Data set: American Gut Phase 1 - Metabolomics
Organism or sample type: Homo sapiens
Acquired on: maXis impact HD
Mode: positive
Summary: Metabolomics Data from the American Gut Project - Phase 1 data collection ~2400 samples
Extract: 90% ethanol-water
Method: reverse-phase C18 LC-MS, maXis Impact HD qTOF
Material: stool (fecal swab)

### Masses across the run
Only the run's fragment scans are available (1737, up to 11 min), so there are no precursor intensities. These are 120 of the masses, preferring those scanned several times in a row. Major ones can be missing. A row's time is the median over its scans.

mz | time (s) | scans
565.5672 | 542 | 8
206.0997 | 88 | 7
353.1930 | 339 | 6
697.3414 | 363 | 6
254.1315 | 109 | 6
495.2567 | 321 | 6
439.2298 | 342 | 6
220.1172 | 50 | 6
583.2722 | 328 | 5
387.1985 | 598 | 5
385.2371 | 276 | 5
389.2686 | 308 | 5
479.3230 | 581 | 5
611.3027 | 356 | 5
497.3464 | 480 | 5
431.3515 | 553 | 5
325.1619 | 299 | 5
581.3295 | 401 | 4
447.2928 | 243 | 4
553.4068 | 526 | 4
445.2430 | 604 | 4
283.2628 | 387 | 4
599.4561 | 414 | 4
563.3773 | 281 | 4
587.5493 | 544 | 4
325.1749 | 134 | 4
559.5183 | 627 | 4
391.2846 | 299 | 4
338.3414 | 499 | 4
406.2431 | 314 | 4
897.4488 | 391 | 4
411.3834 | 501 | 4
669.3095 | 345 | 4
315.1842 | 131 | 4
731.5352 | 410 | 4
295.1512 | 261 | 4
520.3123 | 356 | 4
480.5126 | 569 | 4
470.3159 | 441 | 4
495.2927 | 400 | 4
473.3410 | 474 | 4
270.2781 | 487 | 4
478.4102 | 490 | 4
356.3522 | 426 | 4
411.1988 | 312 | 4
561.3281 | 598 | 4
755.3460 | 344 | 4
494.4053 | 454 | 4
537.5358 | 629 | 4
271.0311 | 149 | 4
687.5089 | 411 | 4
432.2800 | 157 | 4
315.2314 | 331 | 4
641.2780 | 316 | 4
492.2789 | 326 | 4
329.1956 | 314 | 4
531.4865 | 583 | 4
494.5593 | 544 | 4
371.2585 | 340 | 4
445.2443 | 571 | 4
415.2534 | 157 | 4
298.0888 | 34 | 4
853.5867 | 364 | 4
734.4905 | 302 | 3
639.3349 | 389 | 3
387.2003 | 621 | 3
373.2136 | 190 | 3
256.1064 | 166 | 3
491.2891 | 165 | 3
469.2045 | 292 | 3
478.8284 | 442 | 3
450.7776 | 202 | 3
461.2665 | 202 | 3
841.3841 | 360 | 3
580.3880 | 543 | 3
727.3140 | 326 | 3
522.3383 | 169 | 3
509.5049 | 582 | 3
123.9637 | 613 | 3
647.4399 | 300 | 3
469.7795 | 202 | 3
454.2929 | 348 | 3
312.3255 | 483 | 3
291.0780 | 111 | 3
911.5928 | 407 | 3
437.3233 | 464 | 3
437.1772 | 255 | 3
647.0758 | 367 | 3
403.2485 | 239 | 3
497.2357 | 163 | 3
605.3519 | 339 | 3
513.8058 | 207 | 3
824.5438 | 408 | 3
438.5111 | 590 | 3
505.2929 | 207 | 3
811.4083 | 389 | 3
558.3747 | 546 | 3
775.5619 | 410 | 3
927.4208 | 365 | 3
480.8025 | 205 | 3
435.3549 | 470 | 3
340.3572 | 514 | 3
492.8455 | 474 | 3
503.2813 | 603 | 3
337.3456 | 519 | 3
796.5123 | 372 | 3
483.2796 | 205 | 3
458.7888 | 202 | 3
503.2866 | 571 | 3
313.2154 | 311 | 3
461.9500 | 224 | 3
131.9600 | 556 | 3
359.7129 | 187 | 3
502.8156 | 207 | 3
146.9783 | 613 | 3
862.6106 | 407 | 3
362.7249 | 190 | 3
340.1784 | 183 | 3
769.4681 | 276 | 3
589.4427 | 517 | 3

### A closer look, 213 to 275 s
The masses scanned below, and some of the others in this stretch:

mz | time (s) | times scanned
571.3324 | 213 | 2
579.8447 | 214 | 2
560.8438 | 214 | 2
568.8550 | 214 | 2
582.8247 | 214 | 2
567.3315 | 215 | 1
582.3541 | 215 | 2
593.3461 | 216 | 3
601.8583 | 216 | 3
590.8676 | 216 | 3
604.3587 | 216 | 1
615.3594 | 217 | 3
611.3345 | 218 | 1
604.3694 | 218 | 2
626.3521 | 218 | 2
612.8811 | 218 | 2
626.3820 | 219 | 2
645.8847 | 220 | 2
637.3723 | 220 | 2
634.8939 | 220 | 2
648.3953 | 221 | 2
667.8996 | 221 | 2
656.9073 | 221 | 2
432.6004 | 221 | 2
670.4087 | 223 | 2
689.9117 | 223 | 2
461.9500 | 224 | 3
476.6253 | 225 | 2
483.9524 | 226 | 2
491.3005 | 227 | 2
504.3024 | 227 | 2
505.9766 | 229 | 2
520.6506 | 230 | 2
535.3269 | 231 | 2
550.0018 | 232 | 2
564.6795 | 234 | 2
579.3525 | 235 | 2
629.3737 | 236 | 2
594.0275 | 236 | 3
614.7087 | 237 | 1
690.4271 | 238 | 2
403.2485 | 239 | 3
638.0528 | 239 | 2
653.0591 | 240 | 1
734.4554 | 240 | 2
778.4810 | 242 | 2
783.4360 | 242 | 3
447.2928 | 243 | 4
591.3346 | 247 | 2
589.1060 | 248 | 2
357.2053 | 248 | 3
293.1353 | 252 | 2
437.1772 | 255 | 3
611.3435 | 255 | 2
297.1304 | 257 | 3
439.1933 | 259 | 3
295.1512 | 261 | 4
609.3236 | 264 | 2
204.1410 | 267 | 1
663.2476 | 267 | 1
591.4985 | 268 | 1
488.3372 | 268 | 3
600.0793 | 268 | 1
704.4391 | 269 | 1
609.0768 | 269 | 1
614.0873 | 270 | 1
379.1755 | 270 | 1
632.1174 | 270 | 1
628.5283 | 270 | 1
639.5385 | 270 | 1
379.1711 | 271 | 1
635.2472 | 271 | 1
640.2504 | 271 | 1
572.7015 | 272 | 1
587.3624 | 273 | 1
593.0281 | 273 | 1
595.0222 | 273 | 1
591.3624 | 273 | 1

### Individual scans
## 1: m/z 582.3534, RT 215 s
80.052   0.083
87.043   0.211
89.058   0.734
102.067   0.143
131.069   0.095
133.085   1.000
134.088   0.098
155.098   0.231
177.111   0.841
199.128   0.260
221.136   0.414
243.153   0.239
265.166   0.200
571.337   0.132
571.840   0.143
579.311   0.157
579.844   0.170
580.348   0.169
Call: Fragments with one fitting formula: 87.043 C4H7O2+.

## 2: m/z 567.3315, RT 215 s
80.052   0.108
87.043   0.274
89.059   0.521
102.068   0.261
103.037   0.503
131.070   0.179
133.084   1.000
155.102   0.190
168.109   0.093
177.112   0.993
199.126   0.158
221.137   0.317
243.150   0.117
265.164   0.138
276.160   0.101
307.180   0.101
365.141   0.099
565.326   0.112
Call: Fragments with one fitting formula: 89.059 C4H9O2+, 87.043 C4H7O2+. Commonly read as 89.059 (polyethylene glycol unit), though other structures fit.

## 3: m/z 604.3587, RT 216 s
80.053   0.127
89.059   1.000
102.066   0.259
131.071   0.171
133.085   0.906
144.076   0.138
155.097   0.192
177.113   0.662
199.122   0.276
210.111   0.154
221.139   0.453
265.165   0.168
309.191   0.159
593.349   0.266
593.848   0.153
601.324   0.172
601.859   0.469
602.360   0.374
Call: Fragments with one fitting formula: 144.076 C5H10N3O2+, 131.071 C6H11O3+, 102.066 C3H8N3O+, 89.059 C4H9O2+. Commonly read as 89.059 (polyethylene glycol unit), though other structures fit.

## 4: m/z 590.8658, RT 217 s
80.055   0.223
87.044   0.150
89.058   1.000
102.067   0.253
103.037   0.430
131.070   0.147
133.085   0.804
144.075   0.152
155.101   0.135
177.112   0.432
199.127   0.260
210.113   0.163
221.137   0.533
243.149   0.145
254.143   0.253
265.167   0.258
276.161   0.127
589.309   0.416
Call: Fragments with one fitting formula: 87.044 C4H7O2+.

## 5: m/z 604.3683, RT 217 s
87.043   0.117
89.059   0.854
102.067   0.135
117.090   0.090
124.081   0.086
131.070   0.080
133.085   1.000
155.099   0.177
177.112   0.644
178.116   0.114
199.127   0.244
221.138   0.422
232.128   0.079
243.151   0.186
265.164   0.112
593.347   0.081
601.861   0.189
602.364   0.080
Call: Best ion formula, uncertain: C30H54NO11+. A better scan would help confirm this. (p = 0.85).
Assigned peaks:
89.059 C4H9O2+
117.090 C6H13O2+
131.070 C6H11O3+
133.085 C6H13O3+
221.138 C10H21O5+
265.164 C12H25O6+

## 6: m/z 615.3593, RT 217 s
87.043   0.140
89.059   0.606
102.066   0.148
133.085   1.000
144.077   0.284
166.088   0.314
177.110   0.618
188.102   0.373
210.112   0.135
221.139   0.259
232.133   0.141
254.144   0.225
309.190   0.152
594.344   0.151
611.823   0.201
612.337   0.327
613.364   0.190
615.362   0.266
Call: Best ion formula, uncertain: C28H55O14+. This ion alone may not settle the call.

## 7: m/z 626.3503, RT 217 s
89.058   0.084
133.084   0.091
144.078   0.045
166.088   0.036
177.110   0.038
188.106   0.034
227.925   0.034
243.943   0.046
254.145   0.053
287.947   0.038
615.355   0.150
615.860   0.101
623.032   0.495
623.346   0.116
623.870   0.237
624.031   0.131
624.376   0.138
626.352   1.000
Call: Best ion formula, uncertain: C30H53NNaO11+. This ion alone may not settle the call. Some main peaks are unassigned, so the spectrum may be mixed.

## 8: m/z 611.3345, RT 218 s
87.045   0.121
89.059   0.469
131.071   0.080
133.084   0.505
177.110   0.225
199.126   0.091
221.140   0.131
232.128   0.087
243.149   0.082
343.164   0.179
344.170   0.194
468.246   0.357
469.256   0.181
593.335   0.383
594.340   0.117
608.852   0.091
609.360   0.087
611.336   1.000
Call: Best ion formula, uncertain: C33H45N4O7+. What was isolated is the M+2 isotope of that ion. (p = 0.50)

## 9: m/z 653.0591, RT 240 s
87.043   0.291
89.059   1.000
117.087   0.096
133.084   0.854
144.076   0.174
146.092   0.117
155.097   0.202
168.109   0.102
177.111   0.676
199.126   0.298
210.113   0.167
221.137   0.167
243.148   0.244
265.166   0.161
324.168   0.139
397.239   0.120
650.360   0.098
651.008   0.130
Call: Fragments with one fitting formula: 146.092 C5H12N3O2+, 144.076 C5H10N3O2+, 89.059 C4H9O2+. Commonly read as 89.059 (polyethylene glycol unit), though other structures fit.

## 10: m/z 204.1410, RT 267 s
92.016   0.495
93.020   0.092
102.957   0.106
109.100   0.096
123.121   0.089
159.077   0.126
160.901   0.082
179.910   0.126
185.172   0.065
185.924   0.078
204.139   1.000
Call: Candidate ion formulas, none certain: C10H22NOS+, score 0.26.

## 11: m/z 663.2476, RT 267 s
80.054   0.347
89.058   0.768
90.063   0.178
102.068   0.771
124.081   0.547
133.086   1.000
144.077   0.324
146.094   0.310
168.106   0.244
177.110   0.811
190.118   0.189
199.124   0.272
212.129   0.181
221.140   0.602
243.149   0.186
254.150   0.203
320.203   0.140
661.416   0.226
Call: Fragments with one fitting formula: 133.086 C6H13O3+. Commonly read as 133.086 (polyethylene glycol unit), though other structures fit.

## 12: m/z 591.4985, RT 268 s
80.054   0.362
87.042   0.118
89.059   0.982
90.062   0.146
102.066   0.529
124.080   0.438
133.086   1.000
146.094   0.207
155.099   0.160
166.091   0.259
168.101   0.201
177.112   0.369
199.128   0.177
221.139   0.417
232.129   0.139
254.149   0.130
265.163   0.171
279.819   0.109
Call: Best ion formula, uncertain: C37H67O5+. (p = 0.71)

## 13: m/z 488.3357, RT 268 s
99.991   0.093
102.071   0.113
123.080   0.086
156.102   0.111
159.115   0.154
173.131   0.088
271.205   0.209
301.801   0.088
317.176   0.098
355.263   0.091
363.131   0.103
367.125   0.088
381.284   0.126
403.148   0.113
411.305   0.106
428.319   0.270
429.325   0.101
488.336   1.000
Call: Best ion formula, uncertain: C29H46NO5+.

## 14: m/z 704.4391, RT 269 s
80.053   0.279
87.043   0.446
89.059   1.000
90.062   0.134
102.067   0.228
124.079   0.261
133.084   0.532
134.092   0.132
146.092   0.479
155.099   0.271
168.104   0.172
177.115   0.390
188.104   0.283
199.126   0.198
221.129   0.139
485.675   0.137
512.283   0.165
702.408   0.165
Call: Fragments with one fitting formula: 89.059 C4H9O2+, 87.043 C4H7O2+. Commonly read as 89.059 (polyethylene glycol unit), though other structures fit.

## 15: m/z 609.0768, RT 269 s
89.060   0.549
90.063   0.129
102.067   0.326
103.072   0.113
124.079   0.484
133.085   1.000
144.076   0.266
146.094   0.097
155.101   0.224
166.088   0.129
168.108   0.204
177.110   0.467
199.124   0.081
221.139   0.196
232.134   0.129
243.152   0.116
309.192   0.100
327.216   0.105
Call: Fragments with one fitting formula: 144.076 C5H10N3O2+, 89.060 C4H9O2+. Commonly read as 89.060 (polyethylene glycol unit), though other structures fit.

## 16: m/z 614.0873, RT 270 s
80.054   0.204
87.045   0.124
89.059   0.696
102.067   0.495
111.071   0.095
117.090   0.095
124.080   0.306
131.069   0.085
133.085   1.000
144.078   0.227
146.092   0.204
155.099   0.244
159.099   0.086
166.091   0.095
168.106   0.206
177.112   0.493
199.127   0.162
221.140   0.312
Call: Fragments with one fitting formula: 146.092 C5H12N3O2+, 89.059 C4H9O2+. Commonly read as 89.059 (polyethylene glycol unit), though other structures fit.

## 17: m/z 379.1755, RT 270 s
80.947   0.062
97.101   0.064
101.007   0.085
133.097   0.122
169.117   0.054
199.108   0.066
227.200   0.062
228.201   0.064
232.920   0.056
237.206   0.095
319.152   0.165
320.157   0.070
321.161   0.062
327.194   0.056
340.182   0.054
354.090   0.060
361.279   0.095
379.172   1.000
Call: Best ion formula, uncertain: C20H27O7+.

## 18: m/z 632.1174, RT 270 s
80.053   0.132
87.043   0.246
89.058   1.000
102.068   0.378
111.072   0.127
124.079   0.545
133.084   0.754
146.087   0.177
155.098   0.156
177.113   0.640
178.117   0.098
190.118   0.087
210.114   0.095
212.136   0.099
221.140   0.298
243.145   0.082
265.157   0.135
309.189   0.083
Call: Fragments with one fitting formula: 87.043 C4H7O2+.

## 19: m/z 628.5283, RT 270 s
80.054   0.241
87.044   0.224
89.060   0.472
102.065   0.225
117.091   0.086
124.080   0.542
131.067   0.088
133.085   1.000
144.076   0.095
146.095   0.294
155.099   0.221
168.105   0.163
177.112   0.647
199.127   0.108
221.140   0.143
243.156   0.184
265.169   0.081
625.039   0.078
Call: Best ion formula, uncertain: C40H70NO4+. (p = 0.57).
Assigned peaks:
87.044 C4H7O2+
117.091 C6H13O2+

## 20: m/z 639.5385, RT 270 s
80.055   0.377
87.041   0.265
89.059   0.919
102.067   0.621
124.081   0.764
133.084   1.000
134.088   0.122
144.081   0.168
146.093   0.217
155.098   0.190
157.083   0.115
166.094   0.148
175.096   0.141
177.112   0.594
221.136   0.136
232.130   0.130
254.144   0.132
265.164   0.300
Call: Fragments with one fitting formula: 144.081 C10H10N+, 89.059 C4H9O2+. Commonly read as 89.059 (polyethylene glycol unit), though other structures fit.

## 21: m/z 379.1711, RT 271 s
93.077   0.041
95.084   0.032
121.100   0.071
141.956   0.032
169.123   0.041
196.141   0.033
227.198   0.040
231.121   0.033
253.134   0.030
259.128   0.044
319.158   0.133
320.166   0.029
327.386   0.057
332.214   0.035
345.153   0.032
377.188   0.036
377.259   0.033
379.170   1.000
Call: Best ion formula, uncertain: C18H28NaO7+. A better scan would help confirm this.

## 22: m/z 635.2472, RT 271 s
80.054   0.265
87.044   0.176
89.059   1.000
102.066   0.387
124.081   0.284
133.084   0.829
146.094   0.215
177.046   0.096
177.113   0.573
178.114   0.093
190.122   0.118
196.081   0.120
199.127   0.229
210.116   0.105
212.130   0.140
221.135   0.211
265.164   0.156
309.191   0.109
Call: Fragments with one fitting formula: 89.059 C4H9O2+, 87.044 C4H7O2+. Commonly read as 89.059 (polyethylene glycol unit), though other structures fit.

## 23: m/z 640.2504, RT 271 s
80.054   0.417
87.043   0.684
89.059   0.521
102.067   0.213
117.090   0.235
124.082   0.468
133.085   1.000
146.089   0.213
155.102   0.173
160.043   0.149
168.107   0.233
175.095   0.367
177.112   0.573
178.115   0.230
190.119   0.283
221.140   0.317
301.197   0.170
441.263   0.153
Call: Fragments with one fitting formula: 89.059 C4H9O2+, 87.043 C4H7O2+. Commonly read as 89.059 (polyethylene glycol unit), though other structures fit.

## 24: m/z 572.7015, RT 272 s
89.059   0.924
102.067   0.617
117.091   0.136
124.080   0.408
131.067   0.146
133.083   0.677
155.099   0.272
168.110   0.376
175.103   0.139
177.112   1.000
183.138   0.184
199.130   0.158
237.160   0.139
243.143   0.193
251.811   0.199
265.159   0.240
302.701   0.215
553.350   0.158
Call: Fragments with one fitting formula: 117.091 C6H13O2+, 89.059 C4H9O2+. Commonly read as 89.059 (polyethylene glycol unit), though other structures fit.

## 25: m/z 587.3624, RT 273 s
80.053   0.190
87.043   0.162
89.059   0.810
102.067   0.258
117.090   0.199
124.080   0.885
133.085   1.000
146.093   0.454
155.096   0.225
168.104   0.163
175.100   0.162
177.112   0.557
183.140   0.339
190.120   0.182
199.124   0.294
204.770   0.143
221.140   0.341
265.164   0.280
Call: Fragments with one fitting formula: 89.059 C4H9O2+, 87.043 C4H7O2+. Commonly read as 89.059 (polyethylene glycol unit), though other structures fit.

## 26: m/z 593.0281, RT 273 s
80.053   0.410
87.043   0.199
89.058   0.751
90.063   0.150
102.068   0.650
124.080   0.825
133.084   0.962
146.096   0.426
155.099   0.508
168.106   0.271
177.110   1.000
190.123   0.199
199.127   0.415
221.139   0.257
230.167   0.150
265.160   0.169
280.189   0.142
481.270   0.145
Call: Fragments with one fitting formula: 146.096 C10H12N+, 87.043 C4H7O2+.

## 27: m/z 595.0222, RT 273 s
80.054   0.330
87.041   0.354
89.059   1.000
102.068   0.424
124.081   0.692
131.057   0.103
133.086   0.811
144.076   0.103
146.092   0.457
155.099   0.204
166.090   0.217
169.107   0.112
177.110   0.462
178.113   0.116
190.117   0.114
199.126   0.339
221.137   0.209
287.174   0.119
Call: Fragments with one fitting formula: 169.107 C7H13N4O+, 144.076 C5H10N3O2+, 133.086 C6H13O3+, 89.059 C4H9O2+. Commonly read as 133.086 (polyethylene glycol unit), 89.059 (polyethylene glycol unit), though other structures fit.

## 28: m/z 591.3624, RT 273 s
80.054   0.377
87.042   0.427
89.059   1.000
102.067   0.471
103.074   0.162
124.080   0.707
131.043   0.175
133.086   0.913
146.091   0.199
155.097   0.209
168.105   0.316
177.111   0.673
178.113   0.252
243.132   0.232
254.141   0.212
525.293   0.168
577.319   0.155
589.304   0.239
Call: Fragments with one fitting formula: 146.091 C5H12N3O2+, 133.086 C6H13O3+, 89.059 C4H9O2+. Commonly read as 133.086 (polyethylene glycol unit), 89.059 (polyethylene glycol unit), though other structures fit.

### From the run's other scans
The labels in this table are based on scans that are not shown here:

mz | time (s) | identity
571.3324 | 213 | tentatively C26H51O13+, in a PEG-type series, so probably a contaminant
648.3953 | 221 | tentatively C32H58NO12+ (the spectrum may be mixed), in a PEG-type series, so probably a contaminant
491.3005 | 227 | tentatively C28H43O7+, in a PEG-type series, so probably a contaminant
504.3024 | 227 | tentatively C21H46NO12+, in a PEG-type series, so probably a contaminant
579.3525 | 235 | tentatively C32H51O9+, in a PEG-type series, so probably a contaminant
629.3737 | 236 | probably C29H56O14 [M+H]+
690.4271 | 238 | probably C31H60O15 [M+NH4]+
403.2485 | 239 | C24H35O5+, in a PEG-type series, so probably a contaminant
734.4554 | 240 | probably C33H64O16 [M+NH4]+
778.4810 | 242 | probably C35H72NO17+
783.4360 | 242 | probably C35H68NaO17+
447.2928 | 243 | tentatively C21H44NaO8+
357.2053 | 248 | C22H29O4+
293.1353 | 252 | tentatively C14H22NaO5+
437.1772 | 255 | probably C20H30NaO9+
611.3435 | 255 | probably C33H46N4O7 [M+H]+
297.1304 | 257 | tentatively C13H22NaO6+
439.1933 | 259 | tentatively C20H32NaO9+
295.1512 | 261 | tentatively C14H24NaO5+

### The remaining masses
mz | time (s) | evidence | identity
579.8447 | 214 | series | likely an ethoxylated polymer, in a series with steps of C2H4O
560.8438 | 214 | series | likely an ethoxylated polymer, in a series with steps of C2H4O
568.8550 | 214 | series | likely an ethoxylated polymer, in a series with steps of C2H4O
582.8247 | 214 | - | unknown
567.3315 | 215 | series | likely an ethoxylated polymer, in a series with steps of C2H4O
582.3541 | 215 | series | likely an ethoxylated polymer, in a series with steps of C2H4O
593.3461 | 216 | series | likely an ethoxylated polymer, in a series with steps of C2H4O
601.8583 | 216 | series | likely an ethoxylated polymer, in a series with steps of C2H4O
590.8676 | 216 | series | likely an ethoxylated polymer, in a series with steps of C2H4O
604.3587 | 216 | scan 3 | unknown
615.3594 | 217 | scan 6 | tentatively C28H55O14+, in a PEG-type series, so probably a contaminant
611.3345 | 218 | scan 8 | perhaps an isotope peak of C33H45N4O7+
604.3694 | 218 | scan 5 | tentatively C30H54NO11+, in a PEG-type series, so probably a contaminant
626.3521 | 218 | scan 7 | tentatively C30H53NNaO11+ (the spectrum may be mixed)
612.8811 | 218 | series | likely an ethoxylated polymer, in a series with steps of C2H4O
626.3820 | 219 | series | likely an ethoxylated polymer, in a series with steps of C2H4O
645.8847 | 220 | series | likely an ethoxylated polymer, in a series with steps of C2H4O
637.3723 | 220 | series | likely an ethoxylated polymer, in a series with steps of C2H4O
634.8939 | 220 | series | likely an ethoxylated polymer, in a series with steps of C2H4O
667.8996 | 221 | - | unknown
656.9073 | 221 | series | likely an ethoxylated polymer, in a series with steps of C2H4O
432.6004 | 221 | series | likely an ethoxylated polymer, in a series with steps of C2H4O
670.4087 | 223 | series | likely an ethoxylated polymer, in a series with steps of C2H4O
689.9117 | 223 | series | likely an ethoxylated polymer, in a series with steps of C2H4O
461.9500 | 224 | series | likely an ethoxylated polymer, in a series with steps of C2H4O
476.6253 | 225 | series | likely an ethoxylated polymer, in a series with steps of C2H4O
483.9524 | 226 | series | likely an ethoxylated polymer, in a series with steps of C2H4O
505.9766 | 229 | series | likely an ethoxylated polymer, in a series with steps of C2H4O
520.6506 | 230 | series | likely an ethoxylated polymer, in a series with steps of C2H4O
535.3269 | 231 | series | likely an ethoxylated polymer, in a series with steps of C2H4O
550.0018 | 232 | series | likely an ethoxylated polymer, in a series with steps of C2H4O
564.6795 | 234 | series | likely an ethoxylated polymer, in a series with steps of C2H4O
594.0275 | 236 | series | likely an ethoxylated polymer, in a series with steps of C2H4O
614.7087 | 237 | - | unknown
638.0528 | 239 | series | likely an ethoxylated polymer, in a series with steps of C2H4O
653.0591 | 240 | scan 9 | unknown
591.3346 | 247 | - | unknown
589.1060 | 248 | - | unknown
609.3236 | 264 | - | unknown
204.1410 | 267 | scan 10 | unknown
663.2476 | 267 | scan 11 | unknown
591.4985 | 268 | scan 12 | tentatively C37H67O5+
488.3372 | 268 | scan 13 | tentatively C29H46NO5+
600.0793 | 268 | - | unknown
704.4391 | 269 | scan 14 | unknown
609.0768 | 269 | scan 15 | unknown
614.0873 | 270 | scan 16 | unknown
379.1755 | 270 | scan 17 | tentatively C20H27O7+
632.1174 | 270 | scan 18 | unknown
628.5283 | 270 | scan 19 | tentatively C40H70NO4+
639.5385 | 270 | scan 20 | unknown
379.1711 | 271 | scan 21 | tentatively C18H28NaO7+
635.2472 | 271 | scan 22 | unknown
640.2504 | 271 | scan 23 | unknown
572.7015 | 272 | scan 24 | unknown
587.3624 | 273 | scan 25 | unknown
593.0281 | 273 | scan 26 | unknown
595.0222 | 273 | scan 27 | unknown
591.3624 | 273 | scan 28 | unknown